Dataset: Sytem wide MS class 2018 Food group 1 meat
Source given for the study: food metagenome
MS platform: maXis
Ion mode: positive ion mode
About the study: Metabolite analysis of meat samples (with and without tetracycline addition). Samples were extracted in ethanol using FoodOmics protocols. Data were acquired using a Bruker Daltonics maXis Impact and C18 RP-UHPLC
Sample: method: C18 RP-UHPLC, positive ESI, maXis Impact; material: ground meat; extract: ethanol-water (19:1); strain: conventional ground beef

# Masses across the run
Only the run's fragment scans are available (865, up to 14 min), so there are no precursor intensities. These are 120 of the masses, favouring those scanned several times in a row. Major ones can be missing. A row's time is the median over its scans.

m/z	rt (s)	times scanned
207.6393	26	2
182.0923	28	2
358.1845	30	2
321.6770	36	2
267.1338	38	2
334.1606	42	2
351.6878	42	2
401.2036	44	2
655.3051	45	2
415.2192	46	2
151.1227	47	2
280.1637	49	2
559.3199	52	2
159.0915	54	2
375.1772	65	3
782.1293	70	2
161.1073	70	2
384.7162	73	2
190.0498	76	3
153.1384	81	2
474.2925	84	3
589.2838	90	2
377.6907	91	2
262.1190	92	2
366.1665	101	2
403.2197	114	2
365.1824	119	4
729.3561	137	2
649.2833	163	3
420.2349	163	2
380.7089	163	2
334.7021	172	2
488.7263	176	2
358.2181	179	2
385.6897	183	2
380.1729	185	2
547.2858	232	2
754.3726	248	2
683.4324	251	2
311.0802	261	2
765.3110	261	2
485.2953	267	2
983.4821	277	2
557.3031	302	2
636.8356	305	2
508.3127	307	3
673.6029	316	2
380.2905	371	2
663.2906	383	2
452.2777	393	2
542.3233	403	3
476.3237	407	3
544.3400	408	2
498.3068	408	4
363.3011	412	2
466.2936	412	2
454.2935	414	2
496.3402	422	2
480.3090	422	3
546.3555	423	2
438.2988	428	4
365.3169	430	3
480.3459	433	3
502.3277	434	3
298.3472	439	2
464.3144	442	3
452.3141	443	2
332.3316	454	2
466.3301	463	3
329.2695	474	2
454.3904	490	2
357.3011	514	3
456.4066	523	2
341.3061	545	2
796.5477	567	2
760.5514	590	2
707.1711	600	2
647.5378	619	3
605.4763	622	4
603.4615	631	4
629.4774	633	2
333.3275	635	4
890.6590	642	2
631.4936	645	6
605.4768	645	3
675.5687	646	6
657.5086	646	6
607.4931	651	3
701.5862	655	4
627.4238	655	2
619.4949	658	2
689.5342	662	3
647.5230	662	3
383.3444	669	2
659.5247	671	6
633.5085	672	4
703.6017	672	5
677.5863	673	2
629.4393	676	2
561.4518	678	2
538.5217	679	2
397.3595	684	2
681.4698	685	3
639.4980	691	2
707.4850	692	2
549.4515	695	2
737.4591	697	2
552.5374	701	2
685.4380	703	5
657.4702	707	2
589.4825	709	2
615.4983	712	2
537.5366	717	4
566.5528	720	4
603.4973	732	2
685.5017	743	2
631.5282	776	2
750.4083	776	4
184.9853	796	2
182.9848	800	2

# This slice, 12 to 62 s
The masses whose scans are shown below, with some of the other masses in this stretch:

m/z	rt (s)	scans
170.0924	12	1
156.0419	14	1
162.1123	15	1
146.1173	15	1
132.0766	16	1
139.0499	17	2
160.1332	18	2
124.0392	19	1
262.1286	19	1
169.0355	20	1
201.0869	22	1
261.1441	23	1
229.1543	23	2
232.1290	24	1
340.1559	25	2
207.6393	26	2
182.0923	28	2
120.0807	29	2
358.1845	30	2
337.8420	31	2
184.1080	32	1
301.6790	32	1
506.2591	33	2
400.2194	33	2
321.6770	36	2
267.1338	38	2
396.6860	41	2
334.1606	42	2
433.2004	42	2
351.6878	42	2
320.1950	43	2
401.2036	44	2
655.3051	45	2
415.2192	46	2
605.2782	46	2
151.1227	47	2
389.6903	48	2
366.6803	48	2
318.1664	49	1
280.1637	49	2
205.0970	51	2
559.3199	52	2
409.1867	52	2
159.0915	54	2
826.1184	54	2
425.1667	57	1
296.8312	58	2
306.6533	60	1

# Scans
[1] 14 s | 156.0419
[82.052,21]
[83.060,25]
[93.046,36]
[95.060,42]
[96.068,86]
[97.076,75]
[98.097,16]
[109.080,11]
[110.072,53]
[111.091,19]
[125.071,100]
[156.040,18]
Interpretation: No confident formula. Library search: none.

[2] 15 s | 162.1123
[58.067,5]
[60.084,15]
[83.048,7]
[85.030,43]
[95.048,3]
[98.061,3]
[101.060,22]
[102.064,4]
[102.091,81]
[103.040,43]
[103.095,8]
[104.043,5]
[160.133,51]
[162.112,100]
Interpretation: The ion is C7H16NO3+. (p = 1.00). Class: Organonitrogen compounds.
Annotated peaks: m/z 83.048 C5H7O+; m/z 101.060 C5H9O2+ (C2H7NO lost); m/z 102.091 C5H12NO+ (C2H4O2 lost); m/z 103.040 C4H7O3+ (C3H9N lost); m/z 162.112 C7H16NO3+ (precursor)

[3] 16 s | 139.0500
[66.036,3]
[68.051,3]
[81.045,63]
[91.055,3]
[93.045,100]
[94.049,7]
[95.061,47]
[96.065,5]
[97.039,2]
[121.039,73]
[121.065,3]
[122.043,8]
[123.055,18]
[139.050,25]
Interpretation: [M+H]+ of C6H6N2O2. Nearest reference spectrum Urocanic acid, O=C(O)C=Cc1c[nH]cn1; the fit is partial, so an isomer is as likely. (Organoheterocyclic compounds > Azoles).
Annotated peaks: m/z 93.045 C5H5N2+ (CH2O2 lost); m/z 95.061 C5H7N2+ (CO2 lost); m/z 97.039 C4H5N2O+ (C2H2O lost); m/z 121.039 C6H5N2O+ (H2O lost); m/z 139.050 C6H7N2O2+ (precursor)

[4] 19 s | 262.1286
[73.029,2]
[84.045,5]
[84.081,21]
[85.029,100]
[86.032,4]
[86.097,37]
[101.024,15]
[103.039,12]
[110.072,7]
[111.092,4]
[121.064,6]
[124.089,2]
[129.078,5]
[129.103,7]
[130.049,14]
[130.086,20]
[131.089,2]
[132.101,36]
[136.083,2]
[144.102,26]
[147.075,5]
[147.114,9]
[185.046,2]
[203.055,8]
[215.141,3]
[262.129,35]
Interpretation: Level 3: CAR 4:1;O2 | C11H19NO6 | [M+H]+.
Annotated peaks: m/z 84.045 C4H6NO+ (C7H14O5 lost); m/z 84.081 C5H10N+ (C6H10O6 lost); m/z 85.029 C4H5O2+ (C7H15NO4 lost); m/z 86.097 C5H12N+ (C6H8O6 lost); m/z 101.024 C4H5O3+ (C7H15NO3 lost); m/z 103.039 C4H7O3+ (C7H13NO3 lost); m/z 121.064 C8H9O+; m/z 130.049 C5H8NO3+ (C6H12O3 lost); m/z 130.086 C6H12NO2+ (C5H8O4 lost); m/z 132.101 C6H14NO2+ (C5H6O4 lost); m/z 144.102 C7H14NO2+ (C4H6O4 lost); m/z 203.055 C8H11O6+ (C3H9N lost); m/z 262.129 C11H20NO6+ (precursor)

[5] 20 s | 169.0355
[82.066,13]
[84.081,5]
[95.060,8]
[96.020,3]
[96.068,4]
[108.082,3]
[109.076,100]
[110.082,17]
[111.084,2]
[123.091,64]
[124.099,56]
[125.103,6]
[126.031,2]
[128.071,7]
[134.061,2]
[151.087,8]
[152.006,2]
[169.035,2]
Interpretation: No confident formula. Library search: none.

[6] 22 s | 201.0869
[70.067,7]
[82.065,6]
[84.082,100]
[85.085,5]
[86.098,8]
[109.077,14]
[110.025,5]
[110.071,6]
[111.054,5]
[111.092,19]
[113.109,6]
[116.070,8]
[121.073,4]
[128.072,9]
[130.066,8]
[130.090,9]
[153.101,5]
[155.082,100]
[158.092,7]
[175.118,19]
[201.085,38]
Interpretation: The ion is C8H13N2O4+. (p = 0.97). Class: Carboxylic acids and derivatives.
Chance of each structure for C8H12N2O4 [M+H]+: 1,4,5,6,7,8-hexahydro-1,3-diazocine-2,8-dicarboxylic acid, O=C(O)C1=NCCCCC(C(=O)O)N1 (16%); CC(NC1=NC(C(=O)O)CC1)C(=O)O (3%); 2-(2-cyanoethylamino)pentanedioic acid, N#CCCNC(CCC(=O)O)C(=O)O (3%); not listed (78%)
Annotated peaks: m/z 82.065 C5H8N+ (C3H5NO4 lost); m/z 84.082 C5H10N+ (C3H3NO4 lost); m/z 109.077 C6H9N2+ (C2H4O4 lost); m/z 111.054 C5H7N2O+ (C3H6O3 lost); m/z 111.092 C6H11N2+ (C2H2O4 lost); m/z 116.070 C5H10NO2+ (C3H3NO2 lost); m/z 128.072 C6H10NO2+ (C2H3NO2 lost); m/z 155.082 C7H11N2O2+ (CH2O2 lost); m/z 201.085 C8H13N2O4+ (precursor)

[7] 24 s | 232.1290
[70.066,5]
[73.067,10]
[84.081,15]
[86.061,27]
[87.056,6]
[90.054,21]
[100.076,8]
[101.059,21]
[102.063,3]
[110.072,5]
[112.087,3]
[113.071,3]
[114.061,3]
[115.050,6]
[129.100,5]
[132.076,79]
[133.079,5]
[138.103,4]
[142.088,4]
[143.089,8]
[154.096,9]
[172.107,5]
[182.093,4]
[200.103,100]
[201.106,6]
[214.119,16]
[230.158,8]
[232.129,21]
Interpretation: Ion C9H18N3O4+, likely [M+H]+ of C9H17N3O4; structure open. (p = 0.79). Class: Carboxylic acids and derivatives.
Annotated peaks: m/z 84.081 C5H10N+ (C4H8N2O4 lost); m/z 86.061 C4H8NO+ (C5H10N2O3 lost); m/z 87.056 C3H7N2O+ (C6H11NO3 lost); m/z 90.054 C3H8NO2+ (C6H10N2O2 lost); m/z 100.076 C5H10NO+ (C4H8N2O3 lost); m/z 101.059 C5H9O2+ (C4H9N3O2 lost); m/z 110.072 C5H8N3+ (C4H10O4 lost); m/z 115.050 C4H7N2O2+ (C5H11NO2 lost); m/z 132.076 C4H10N3O2+ (C5H8O2 lost); m/z 138.103 C7H12N3+ (C2H6O4 lost); m/z 172.107 C7H14N3O2+ (C2H4O2 lost); m/z 200.103 C8H14N3O3+ (CH4O lost); m/z 214.119 C9H16N3O3+ (H2O lost); m/z 232.129 C9H18N3O4+ (precursor)

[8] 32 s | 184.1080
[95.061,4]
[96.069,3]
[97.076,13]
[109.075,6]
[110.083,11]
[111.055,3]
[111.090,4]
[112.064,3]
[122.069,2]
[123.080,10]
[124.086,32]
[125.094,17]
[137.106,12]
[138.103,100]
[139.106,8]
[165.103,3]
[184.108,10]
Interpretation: Ion C8H14N3O2+, likely [M+H]+ of C8H13N3O2; structure open. (p = 0.97). Class: Carboxylic acids and derivatives.
Annotated peaks: m/z 97.076 C5H9N2+ (C3H5NO2 lost); m/z 109.075 C6H9N2+ (C2H5NO2 lost); m/z 138.103 C7H12N3+ (CH2O2 lost); m/z 184.108 C8H14N3O2+ (precursor)

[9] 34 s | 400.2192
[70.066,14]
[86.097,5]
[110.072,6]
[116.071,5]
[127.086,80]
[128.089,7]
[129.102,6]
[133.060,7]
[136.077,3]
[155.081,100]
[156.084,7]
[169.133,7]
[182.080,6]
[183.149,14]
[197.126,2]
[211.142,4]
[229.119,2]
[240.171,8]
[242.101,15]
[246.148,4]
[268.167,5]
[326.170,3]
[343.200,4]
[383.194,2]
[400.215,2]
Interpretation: Ion C17H30N5O6+, likely [M+H]+ of C17H29N5O6; structure open. (p = 0.98). Class: Polypeptides.
Chance of each structure for C17H29N5O6 [M+H]+: CC(C)CC(NC(=O)C1CCCN1C(=O)CN)C(=O)NC(CC(N)=O)C(=O)O (in silico) (7%); CCC(C)C(NC(=O)C1CCCN1C(=O)CN)C(=O)NC(CC(N)=O)C(=O)O (in silico) (3%); not listed (90%)
Annotated peaks: m/z 70.066 C4H8N+; m/z 86.097 C5H12N+; m/z 110.072 C5H8N3+; m/z 116.071 C5H10NO2+; m/z 127.086 C6H11N2O+; m/z 129.102 C6H13N2O+; m/z 133.060 C4H9N2O3+; m/z 155.081 C7H11N2O2+; m/z 169.133 C9H17N2O+; m/z 183.149 C10H19N2O+; m/z 240.171 C12H22N3O2+ (C5H8N2O4 lost); m/z 268.167 C13H22N3O3+ (C4H8N2O3 lost); m/z 400.215 C17H30N5O6+ (precursor)

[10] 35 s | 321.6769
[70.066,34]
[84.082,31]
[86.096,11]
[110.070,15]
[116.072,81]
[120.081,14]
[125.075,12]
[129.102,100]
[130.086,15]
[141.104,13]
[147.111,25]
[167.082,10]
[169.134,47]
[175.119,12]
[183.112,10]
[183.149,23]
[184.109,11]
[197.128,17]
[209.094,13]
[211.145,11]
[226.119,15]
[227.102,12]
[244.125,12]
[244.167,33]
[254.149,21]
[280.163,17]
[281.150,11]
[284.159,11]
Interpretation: By mass alone: 120.081 C8H10N+, 116.072 C5H10NO2+, 86.096 C5H12N+, 84.082 C5H10N+, 70.066 C4H8N+. Often a marker: 84.082 (lysine or pipecolate immonium), 70.066 (proline immonium); isomers are possible. No confident formula. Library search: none.

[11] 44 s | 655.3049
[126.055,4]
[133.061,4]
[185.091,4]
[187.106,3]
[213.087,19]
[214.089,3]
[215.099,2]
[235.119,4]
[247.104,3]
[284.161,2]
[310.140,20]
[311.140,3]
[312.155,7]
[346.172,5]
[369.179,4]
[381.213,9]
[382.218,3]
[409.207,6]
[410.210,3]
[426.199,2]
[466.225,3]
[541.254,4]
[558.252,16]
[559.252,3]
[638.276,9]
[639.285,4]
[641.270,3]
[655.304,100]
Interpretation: Mass differences fit NH3 to 638.276. Tentative formulas, best first: C26H47N4O15+ 0.54. Assuming C26H47N4O15+: fragments: 638.276 C26H44N3O15+, 559.252 C25H39N2O12+, 558.252 C21H40N3O14+, 466.225 C15H36N3O13+, 426.199 C17H32NO11+, 409.207 C18H33O10+, 346.172 C12H28NO10+, 312.155 C14H22N3O5+, 311.140 C18H19N2O3+, 310.140 C14H20N3O5+, 284.161 C13H22N3O4+, 247.104 C8H15N4O5+, 215.099 C4H15N4O6+, 213.087 C9H13N2O4+, 185.091 C8H13N2O3+, 133.061 C4H9N2O3+, 126.055 C6H8NO2+. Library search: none.

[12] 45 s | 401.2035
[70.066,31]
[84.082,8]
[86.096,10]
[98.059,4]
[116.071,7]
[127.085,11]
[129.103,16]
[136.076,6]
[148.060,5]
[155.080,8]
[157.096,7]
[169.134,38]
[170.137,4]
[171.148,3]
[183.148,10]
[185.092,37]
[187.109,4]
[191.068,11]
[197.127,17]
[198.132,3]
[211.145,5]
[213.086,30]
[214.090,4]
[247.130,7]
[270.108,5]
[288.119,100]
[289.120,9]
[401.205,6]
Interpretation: Ion C17H29N4O7+, likely [M+H]+ of C17H28N4O7; structure open. (p = 0.97).
Annotated peaks: m/z 70.066 C4H8N+; m/z 84.082 C5H10N+; m/z 86.096 C5H12N+; m/z 116.071 C5H10NO2+; m/z 129.103 C6H13N2O+; m/z 136.076 C8H10NO+; m/z 148.060 C5H10NO4+; m/z 169.134 C9H17N2O+; m/z 183.148 C10H19N2O+; m/z 185.092 C8H13N2O3+; m/z 187.109 C8H15N2O3+; m/z 191.068 C9H9N3O2+•; m/z 211.145 C11H19N2O2+ (C6H10N2O5 lost); m/z 247.130 C10H19N2O5+ (C7H10N2O2 lost); m/z 270.108 C11H16N3O5+ (C6H13NO2 lost); m/z 288.119 C11H18N3O6+ (C6H11NO lost); m/z 401.205 C17H29N4O7+ (precursor)

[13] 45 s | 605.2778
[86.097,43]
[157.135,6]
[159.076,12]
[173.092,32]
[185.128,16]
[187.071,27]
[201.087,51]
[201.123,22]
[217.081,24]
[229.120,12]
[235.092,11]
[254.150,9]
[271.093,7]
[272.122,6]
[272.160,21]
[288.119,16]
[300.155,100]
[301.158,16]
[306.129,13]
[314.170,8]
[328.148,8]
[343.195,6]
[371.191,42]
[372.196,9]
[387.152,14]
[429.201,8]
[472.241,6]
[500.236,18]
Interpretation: Ion C24H41N6O12+, likely [M+H]+ of C24H40N6O12; structure open. (p = 0.99). Class: Polypeptides.
Annotated peaks: m/z 86.097 C5H12N+; m/z 157.135 C8H17N2O+; m/z 159.076 C6H11N2O3+; m/z 173.092 C7H13N2O3+; m/z 185.128 C9H17N2O2+; m/z 201.087 C8H13N2O4+; m/z 254.150 C12H20N3O3+; m/z 272.160 C12H22N3O4+; m/z 288.119 C11H18N3O6+; m/z 300.155 C13H22N3O5+; m/z 314.170 C14H24N3O5+; m/z 500.236 C21H34N5O9+ (C3H7NO3 lost)

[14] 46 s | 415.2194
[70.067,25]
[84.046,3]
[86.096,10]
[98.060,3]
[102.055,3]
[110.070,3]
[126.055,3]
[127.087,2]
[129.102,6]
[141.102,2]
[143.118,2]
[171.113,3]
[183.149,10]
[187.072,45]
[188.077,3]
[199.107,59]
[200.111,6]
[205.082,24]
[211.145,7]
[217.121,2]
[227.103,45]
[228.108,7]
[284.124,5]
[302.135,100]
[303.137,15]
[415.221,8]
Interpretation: Ion C18H31N4O7+, likely [M+H]+ of C18H30N4O7; structure open. (p = 0.99). Class: Polypeptides.
Chance of each structure for C18H30N4O7 [M+H]+: CCC(C)C(N)C(=O)N1CCCC1C(=O)NC(CCC(=O)O)C(=O)NCC(=O)O (in silico) (9%); CC(C)CC(N)C(=O)N1CCCC1C(=O)NC(CCC(=O)O)C(=O)NCC(=O)O (in silico) (7%); not listed (84%)
Annotated peaks: m/z 86.096 C5H12N+; m/z 129.102 C6H13N2O+; m/z 183.149 C10H19N2O+; m/z 187.072 C7H11N2O4+; m/z 199.107 C9H15N2O3+; m/z 205.082 C7H13N2O5+; m/z 211.145 C11H19N2O2+; m/z 227.103 C10H15N2O4+ (C8H16N2O3 lost); m/z 284.124 C12H18N3O5+ (C6H13NO2 lost); m/z 302.135 C12H20N3O6+ (C6H11NO lost); m/z 415.221 C18H31N4O7+ (precursor)

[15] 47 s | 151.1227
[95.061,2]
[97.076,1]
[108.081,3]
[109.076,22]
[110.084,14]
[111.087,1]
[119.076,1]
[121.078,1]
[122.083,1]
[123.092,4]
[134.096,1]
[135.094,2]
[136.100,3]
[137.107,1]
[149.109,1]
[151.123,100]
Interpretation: The ion is C9H15N2+. (p = 0.99).
Annotated peaks: m/z 95.061 C5H7N2+ (C4H8 lost); m/z 108.081 C7H10N+ (C2H5N lost); m/z 109.076 C6H9N2+ (C3H6 lost); m/z 123.092 C7H11N2+ (C2H4 lost); m/z 134.096 C9H12N+ (NH3 lost); m/z 136.100 C8H12N2+•; m/z 151.123 C9H15N2+ (precursor)

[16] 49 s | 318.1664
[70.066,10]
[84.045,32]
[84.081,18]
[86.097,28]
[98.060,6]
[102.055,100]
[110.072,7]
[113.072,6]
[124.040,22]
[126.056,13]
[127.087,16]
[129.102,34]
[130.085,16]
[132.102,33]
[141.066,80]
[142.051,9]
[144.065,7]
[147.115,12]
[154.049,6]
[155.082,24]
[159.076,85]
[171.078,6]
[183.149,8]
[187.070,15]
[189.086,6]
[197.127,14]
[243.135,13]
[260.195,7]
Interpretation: Ion C13H24N3O6+, likely [M+H]+ of C13H23N3O6; structure open. (p = 0.97). Class: Carboxylic acids and derivatives.
Chance of each structure for C13H23N3O6 [M+H]+: Gly-Glu-Leu, CC(C)CC(NC(=O)C(CCC(=O)O)NC(=O)CN)C(=O)O (12%); Gly-Glu-Ile, CCC(C)C(NC(=O)C(CCC(=O)O)NC(=O)CN)C(=O)O (8%); not listed (80%)
Annotated peaks: m/z 84.045 C4H6NO+; m/z 84.081 C5H10N+; m/z 86.097 C5H12N+; m/z 98.060 C5H8NO+; m/z 102.055 C4H8NO2+; m/z 110.072 C5H8N3+; m/z 124.040 C6H6NO2+ (C7H18N2O4 lost); m/z 126.056 C6H8NO2+ (C7H16N2O4 lost); m/z 127.087 C6H11N2O+ (C7H13NO5 lost); m/z 129.102 C6H13N2O+ (C7H11NO5 lost); m/z 130.085 C6H12NO2+ (C7H12N2O4 lost); m/z 132.102 C6H14NO2+ (C7H10N2O4 lost); m/z 141.066 C6H9N2O2+ (C7H15NO4 lost); m/z 142.051 C6H8NO3+ (C7H16N2O3 lost); m/z 144.065 C6H10NO3+ (C7H14N2O3 lost); m/z 155.082 C7H11N2O2+ (C6H13NO4 lost); m/z 159.076 C6H11N2O3+ (C7H13NO3 lost); m/z 171.078 C7H11N2O3+ (C6H13NO3 lost); m/z 183.149 C10H19N2O+ (C3H5NO5 lost); m/z 189.086 C7H13N2O4+ (C6H11NO2 lost); m/z 243.135 C11H19N2O4+ (C2H5NO2 lost)

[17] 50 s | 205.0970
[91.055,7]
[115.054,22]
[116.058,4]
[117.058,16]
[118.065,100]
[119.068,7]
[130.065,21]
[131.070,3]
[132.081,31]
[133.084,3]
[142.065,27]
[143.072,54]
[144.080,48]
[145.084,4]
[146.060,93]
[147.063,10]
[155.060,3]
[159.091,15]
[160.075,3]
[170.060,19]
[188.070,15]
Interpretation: Level 2: Tryptophan | C11H12N2O2 | [M+H]+ | c12ccccc1c(CC(N)C(=O)O)c[nH]2. Compound class: Indoles and derivatives.
Annotated peaks: m/z 91.055 C7H7+ (C4H6N2O2 lost); m/z 115.054 C9H7+ (C2H6N2O2 lost); m/z 117.058 C8H7N+•; m/z 118.065 C8H8N+ (piece *c1c[nH]c2ccccc12); m/z 130.065 C9H8N+ indolylmethyl (quinolinium); m/z 132.081 C9H10N+ (piece *Cc1c[nH]c2ccccc12); m/z 142.065 C10H8N+ (CH5NO2 lost); m/z 143.072 C10H9N+•; m/z 144.080 C10H10N+ (CH3NO2 lost); m/z 146.060 C9H8NO+ (C2H5NO lost); m/z 159.091 C10H11N2+ tryptophan immonium; m/z 170.060 C11H8NO+ (H2O + NH3 lost); m/z 188.070 C11H10NO2+ (NH3 lost)

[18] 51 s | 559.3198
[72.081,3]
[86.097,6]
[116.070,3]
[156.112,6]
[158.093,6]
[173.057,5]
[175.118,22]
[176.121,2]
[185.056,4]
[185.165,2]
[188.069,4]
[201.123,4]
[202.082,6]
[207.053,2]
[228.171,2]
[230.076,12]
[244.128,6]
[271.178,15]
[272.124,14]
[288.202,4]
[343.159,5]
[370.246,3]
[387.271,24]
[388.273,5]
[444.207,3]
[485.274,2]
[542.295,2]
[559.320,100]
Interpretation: Ion C23H43N8O8+, likely [M+H]+ of C23H42N8O8; structure open. (p = 0.95).
Chance of each structure for C23H42N8O8 [M+H]+: CC(C)CC(NC(=O)C(NC(=O)C(CC(=O)O)NC(=O)CN)C(C)C)C(=O)NC(CCCNC(=N)N)C(=O)O (in silico) (11%); not listed (89%)
Annotated peaks: m/z 72.081 C4H10N+; m/z 86.097 C5H12N+; m/z 116.070 C5H10NO2+; m/z 158.093 C6H12N3O2+; m/z 175.118 C6H15N4O2+; m/z 185.165 C10H21N2O+; m/z 188.069 C7H6N7+; m/z 201.123 C9H17N2O3+; m/z 202.082 C7H12N3O4+; m/z 207.053 C8H7N4O3+; m/z 228.171 C11H22N3O2+; m/z 271.178 C12H23N4O3+; m/z 343.159 C9H23N6O8+; m/z 387.271 C17H35N6O4+ (C6H8N2O4 lost); m/z 444.207 C18H30N5O8+ (C5H13N3 lost); m/z 485.274 C21H37N6O7+ (C2H6N2O lost); m/z 542.295 C23H40N7O8+ (NH3 lost); m/z 559.320 C23H43N8O8+ (precursor)

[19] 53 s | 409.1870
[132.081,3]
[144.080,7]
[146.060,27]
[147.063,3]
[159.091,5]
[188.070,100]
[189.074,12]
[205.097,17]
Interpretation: Comes out with scan 17, and together they fit one molecule, C11H12N2O2, as [M+H]+ there and [2M+H]+ here. So this ion is probably C22H25N4O4+.
Annotated peaks: m/z 144.080 C10H10N+; m/z 146.060 C9H8NO+; m/z 159.091 C10H11N2+; m/z 188.070 C11H10NO2+; m/z 205.097 C11H13N2O2+

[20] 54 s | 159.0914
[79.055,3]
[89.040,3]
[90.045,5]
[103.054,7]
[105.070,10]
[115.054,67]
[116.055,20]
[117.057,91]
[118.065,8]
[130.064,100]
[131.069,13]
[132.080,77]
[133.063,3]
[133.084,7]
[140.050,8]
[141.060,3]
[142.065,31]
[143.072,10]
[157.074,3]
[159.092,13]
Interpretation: Ion C10H11N2+, likely [M+H]+ of C10H10N2; structure open. (p = 0.94). Class: Indoles and derivatives.
Chance of each structure for C10H10N2 [M+H]+: 1,2,3,4-tetrahydropyrrolo[2,3-b]indole, c1ccc2c3c([nH]c2c1)NCC3 (39%); 3-(aziridin-2-yl)-1H-indole, c1ccc2c(C3CN3)c[nH]c2c1 (10%); 2-(1H-indol-3-yl)ethanimine, N=CCc1c[nH]c2ccccc12 (6%); not listed (45%)
Annotated peaks: m/z 103.054 C8H7+ (C2H4N2 lost); m/z 105.070 C8H9+ (C2H2N2 lost); m/z 115.054 C9H7+ (CH4N2 lost); m/z 117.057 C8H7N+•; m/z 118.065 C8H8N+ (C2H3N lost); m/z 130.064 C9H8N+ (CH3N lost); m/z 132.080 C9H10N+ (HCN lost); m/z 142.065 C10H8N+ (NH3 lost); m/z 159.092 C10H11N2+ (precursor)

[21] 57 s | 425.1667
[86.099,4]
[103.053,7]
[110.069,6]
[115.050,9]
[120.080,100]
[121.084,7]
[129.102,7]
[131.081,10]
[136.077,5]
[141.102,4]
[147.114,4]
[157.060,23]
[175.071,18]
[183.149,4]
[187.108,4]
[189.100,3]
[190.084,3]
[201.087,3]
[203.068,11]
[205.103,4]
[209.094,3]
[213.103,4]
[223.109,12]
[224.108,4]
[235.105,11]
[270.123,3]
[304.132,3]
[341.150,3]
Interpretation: Ion C18H25N4O8+, likely [M+H]+ of C18H24N4O8; structure open. (p = 0.96). Class: Polypeptides.
Annotated peaks: m/z 115.050 C4H7N2O2+; m/z 120.080 C8H10N+; m/z 129.102 C6H13N2O+; m/z 131.081 C5H11N2O2+; m/z 157.060 C6H9N2O3+; m/z 175.071 C6H11N2O4+; m/z 183.149 C10H19N2O+; m/z 187.108 C8H15N2O3+; m/z 203.068 C10H9N3O2+•; m/z 213.103 C13H13N2O+; m/z 223.109 C11H15N2O3+; m/z 235.105 C7H15N4O5+ (C11H10O3 lost)

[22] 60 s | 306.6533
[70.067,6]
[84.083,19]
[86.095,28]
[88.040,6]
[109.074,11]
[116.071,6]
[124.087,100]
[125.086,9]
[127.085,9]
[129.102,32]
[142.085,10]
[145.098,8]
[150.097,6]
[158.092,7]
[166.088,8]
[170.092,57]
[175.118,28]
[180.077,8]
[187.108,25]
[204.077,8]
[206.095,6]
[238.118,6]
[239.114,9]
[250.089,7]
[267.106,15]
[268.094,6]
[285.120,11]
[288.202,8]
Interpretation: By mass alone: 88.040 C3H6NO2+. No confident formula. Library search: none.

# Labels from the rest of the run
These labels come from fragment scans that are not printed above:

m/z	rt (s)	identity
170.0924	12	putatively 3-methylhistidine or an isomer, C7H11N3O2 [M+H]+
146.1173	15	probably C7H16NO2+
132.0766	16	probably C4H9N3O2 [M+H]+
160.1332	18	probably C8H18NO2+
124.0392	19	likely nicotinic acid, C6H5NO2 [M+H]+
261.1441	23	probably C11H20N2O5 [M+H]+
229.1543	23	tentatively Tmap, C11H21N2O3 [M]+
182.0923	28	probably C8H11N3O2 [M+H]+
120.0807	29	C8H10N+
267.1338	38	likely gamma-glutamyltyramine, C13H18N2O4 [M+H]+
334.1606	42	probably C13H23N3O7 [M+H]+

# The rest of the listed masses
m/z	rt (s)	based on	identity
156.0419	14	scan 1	unknown
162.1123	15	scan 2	C7H16NO3+
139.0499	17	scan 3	tentatively Urocanic acid or an isomer, C6H6N2O2 [M+H]+
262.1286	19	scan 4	CAR 4:1;O2, C11H19NO6 [M+H]+
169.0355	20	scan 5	unknown
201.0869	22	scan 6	C8H13N2O4+
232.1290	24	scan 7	probably C9H17N3O4 [M+H]+
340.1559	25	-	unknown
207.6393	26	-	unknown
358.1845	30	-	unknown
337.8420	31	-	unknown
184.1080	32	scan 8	probably C8H13N3O2 [M+H]+
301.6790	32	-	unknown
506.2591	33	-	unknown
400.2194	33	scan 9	probably C17H29N5O6 [M+H]+
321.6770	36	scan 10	unknown
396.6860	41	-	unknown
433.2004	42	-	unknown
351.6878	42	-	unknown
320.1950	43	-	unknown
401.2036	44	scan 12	probably C17H28N4O7 [M+H]+
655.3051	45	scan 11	unknown
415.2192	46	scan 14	probably C18H30N4O7 [M+H]+
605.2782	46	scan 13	probably C24H40N6O12 [M+H]+
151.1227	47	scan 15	C9H15N2+
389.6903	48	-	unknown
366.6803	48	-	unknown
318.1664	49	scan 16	probably C13H23N3O6 [M+H]+
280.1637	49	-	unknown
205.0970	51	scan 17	putatively Tryptophan, C11H12N2O2 [M+H]+
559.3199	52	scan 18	probably C23H42N8O8 [M+H]+
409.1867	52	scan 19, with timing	probably [2M+H]+ of the molecule that gives 205.0970 (putatively Tryptophan)
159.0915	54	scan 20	probably C10H10N2 [M+H]+
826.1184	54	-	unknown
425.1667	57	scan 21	probably C18H24N4O8 [M+H]+
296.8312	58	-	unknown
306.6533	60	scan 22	unknown

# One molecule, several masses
- At 51 s, 2 masses probably come from one molecule, putatively Tryptophan (C11H12N2O2): 205.0970 [M+H]+ and 409.1867 [2M+H]+.